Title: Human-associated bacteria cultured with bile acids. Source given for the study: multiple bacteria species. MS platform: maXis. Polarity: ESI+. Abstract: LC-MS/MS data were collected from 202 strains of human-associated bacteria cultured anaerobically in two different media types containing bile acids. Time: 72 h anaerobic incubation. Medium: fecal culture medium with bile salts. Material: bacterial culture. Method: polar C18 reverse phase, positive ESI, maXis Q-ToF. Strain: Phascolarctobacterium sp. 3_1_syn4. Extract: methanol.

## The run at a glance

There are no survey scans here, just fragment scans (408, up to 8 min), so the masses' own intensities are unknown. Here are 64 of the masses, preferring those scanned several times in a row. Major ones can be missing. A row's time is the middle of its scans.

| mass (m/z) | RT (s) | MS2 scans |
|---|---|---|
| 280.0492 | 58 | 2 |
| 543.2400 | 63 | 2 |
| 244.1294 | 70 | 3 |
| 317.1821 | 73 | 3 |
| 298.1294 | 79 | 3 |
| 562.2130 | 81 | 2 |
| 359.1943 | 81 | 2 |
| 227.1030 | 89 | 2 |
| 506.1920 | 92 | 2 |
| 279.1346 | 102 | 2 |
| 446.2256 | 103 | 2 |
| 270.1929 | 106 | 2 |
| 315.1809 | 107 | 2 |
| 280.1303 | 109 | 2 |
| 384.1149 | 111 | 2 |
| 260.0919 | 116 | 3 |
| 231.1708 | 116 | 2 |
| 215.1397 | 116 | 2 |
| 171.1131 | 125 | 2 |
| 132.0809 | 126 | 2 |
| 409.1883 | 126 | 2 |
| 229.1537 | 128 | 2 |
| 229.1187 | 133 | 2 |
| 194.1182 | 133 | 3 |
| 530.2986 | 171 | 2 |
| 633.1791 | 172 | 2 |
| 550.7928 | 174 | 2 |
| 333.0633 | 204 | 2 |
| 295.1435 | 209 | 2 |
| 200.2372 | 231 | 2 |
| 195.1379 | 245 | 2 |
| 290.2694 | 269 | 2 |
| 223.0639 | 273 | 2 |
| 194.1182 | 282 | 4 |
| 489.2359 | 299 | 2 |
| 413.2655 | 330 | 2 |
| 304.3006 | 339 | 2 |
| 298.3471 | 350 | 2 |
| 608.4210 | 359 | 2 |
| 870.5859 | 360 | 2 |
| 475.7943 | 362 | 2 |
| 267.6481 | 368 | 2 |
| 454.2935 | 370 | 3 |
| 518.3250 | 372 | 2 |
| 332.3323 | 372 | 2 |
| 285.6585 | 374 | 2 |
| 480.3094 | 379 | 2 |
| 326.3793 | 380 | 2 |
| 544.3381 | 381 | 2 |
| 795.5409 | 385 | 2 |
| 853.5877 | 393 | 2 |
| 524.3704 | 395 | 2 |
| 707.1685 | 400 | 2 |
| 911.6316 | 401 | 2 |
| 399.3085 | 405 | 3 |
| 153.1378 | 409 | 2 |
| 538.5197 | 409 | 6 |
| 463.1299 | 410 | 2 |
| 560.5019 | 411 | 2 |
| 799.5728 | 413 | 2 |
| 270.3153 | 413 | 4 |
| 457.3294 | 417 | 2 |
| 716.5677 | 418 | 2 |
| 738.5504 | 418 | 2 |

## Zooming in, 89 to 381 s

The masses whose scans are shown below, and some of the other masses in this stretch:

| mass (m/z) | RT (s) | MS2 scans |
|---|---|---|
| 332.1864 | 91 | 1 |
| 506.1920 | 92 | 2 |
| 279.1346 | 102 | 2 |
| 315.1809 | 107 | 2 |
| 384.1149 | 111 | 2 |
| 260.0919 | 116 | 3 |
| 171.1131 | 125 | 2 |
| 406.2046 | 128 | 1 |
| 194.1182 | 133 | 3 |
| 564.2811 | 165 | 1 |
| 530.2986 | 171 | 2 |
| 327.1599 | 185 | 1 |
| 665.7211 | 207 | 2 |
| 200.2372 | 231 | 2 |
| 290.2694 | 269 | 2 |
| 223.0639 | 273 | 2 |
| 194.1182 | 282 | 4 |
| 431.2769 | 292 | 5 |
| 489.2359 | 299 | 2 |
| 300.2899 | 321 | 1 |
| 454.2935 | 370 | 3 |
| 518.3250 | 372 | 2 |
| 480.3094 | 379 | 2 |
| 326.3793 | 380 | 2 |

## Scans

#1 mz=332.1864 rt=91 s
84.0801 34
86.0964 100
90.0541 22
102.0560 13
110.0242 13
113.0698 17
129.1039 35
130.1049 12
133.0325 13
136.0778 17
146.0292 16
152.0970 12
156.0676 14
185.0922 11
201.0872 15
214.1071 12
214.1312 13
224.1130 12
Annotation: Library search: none. Formula: undetermined. By mass alone: 110.0242 C5H4NO2+, 90.0541 C3H8NO2+, 86.0964 C5H12N+, 84.0801 C5H10N+. Commonly read as 86.0964 (leucine or isoleucine immonium), 84.0801 (lysine or pipecolate immonium), though other structures fit.

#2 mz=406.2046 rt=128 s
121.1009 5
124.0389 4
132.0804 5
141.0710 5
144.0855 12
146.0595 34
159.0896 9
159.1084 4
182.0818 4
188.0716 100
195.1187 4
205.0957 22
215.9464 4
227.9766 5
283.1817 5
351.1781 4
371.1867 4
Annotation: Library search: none. Formula: undetermined. By mass alone: 132.0804 C9H10N+, 121.1009 C9H13+.

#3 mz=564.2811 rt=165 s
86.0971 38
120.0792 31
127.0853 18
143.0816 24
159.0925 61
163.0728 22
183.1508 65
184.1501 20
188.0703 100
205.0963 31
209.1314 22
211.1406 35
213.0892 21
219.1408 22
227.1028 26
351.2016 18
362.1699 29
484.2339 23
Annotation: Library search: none. Formula: undetermined. By mass alone: 143.0816 C6H11N2O2+, 86.0971 C5H12N+. Commonly read as 86.0971 (leucine or isoleucine immonium), though other structures fit.

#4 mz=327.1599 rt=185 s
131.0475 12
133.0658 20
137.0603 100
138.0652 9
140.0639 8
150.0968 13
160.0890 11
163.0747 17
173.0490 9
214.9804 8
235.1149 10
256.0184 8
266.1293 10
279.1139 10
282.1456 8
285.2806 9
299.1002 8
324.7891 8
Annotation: Composition C20H23O4+; not identified further. Estimated probability 1.00.
Possible structures for C20H26O6 [M+H-2H2O]+ (probability): Secoisolariciresinol, COc1cc(CC(CO)C(CO)Cc2ccc(O)c(OC)c2)ccc1O 26% | COc1ccc(CC(CO)C(CO)Cc2ccc(O)c(OC)c2)cc1O (in silico) 3% | none of these 71%
Fragment ions: m/z 133.0658 C9H9O+ (C11H14O3 lost) | m/z 137.0603 C8H9O2+ (C12H14O2 lost) | m/z 160.0890 C11H12O+• | m/z 163.0747 C10H11O2+ (C10H12O2 lost)

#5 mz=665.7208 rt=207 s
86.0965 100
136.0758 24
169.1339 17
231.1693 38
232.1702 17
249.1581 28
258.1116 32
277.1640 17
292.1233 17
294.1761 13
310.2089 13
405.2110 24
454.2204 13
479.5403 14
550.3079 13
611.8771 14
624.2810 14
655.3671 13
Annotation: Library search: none. Formula: undetermined. By mass alone: 169.1339 C9H17N2O+, 136.0758 C8H10NO+, 86.0965 C5H12N+. Commonly read as 136.0758 (tyrosine immonium), 86.0965 (leucine or isoleucine immonium), though other structures fit.

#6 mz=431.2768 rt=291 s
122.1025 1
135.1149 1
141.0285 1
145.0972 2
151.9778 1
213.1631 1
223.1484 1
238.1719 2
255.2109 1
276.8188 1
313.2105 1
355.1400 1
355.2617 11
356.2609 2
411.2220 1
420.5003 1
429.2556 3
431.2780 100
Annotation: Composition C24H40NaO5+; not identified further. Estimated probability 0.94.
Fragment ions: m/z 213.1631 C16H21+ | m/z 223.1484 C17H19+ | m/z 255.2109 C19H27+ | m/z 431.2780 C24H40NaO5+ (precursor)

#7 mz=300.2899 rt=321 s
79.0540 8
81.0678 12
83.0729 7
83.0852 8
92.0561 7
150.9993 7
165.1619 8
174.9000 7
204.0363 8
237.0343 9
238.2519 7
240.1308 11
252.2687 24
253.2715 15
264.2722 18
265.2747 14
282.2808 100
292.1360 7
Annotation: Composition C18H38NO2+; not identified further. Estimated probability 1.00.
Fragment ions: m/z 79.0540 C6H7+ | m/z 83.0852 C6H11+ | m/z 238.2519 C16H32N+ (C2H6O2 lost) | m/z 252.2687 C17H34N+ (CH4O2 lost) | m/z 282.2808 C18H36NO+ (H2O lost)

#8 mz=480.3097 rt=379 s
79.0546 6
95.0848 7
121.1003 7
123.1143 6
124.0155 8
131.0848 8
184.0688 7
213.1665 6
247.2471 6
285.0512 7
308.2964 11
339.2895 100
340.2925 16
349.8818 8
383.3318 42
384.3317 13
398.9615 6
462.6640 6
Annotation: Composition C23H47NO7P+; not identified further. Estimated probability 0.98. Class: Glycerophospholipids.
Fragment ions: m/z 79.0546 C6H7+ | m/z 95.0848 C7H11+ | m/z 121.1003 C9H13+ | m/z 124.0155 C2H7NO3P+ | m/z 131.0848 C10H11+ | m/z 308.2964 C20H38NO+ (C3H9O6P lost) | m/z 339.2895 C21H39O3+ (C2H8NO4P lost)

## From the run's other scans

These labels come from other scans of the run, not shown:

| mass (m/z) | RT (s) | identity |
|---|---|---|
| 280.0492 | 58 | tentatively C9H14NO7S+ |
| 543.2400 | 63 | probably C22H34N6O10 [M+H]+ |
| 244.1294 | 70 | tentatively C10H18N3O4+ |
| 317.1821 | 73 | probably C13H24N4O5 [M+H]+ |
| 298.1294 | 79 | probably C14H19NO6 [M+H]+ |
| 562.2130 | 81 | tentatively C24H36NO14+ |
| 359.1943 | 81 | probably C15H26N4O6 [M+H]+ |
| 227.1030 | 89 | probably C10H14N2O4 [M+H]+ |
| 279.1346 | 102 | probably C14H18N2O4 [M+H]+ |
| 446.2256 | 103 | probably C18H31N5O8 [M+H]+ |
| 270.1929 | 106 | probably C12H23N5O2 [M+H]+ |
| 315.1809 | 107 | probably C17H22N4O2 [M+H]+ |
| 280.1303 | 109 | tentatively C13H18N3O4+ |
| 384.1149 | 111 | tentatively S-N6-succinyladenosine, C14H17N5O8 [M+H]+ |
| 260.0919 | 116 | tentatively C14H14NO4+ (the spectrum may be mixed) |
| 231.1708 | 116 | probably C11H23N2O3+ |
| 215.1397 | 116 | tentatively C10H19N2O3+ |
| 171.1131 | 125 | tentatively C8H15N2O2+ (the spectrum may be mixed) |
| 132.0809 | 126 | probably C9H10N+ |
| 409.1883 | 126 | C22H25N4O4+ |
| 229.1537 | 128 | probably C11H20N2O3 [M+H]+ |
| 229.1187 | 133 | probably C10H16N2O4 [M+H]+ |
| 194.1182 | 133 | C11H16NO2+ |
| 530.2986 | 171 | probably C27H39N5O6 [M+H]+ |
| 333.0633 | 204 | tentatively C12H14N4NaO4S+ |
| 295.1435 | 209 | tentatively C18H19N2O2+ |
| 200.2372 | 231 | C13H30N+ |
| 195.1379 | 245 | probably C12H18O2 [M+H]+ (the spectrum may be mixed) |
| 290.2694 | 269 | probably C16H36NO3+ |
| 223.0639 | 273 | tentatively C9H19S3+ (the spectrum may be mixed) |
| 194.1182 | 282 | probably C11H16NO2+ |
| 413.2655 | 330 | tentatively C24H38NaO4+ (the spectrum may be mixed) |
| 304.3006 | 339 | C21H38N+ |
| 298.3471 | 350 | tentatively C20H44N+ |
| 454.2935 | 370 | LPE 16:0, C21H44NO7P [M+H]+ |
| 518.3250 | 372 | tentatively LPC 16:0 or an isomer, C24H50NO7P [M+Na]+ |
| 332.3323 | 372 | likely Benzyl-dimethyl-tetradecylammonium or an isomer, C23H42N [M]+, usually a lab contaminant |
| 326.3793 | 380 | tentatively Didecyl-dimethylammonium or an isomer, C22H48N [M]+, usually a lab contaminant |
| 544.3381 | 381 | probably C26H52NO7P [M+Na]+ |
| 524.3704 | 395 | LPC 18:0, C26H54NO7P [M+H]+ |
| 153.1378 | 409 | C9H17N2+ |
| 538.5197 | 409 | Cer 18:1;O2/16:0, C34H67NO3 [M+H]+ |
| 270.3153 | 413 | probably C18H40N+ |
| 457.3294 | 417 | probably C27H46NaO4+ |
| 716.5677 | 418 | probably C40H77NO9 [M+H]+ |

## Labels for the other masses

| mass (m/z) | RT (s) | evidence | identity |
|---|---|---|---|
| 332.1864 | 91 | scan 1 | unassigned |
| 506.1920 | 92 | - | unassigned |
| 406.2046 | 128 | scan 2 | unassigned |
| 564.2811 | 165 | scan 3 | unassigned |
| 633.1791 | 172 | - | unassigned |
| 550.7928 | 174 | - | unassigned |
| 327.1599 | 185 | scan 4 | C20H23O4+ |
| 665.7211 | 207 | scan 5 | unassigned |
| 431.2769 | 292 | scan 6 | C24H40NaO5+ |
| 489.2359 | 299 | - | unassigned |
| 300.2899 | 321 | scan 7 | C18H38NO2+ |
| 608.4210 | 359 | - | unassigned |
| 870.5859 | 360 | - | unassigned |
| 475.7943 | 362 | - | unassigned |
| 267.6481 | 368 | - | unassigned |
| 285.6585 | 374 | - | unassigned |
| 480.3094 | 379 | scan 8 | C23H47NO7P+ |
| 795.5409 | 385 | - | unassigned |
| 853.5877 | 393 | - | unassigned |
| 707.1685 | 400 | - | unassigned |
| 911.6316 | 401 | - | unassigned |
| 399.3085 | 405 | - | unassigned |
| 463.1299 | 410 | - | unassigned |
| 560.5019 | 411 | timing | probably [M+Na]+ of the molecule that gives 538.5197 (Cer 18:1;O2/16:0) |
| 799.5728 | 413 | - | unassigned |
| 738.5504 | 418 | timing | probably [M+Na]+ of the molecule that gives 716.5677 (C40H77NO9) |

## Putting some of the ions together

- At 409 s, 2 masses probably come from one molecule, Cer 18:1;O2/16:0 (C34H67NO3): 538.5197 [M+H]+ and 560.5019 [M+Na]+.
- At 418 s, 2 masses probably come from one molecule, C40H77NO9: 716.5677 [M+H]+ and 738.5504 [M+Na]+.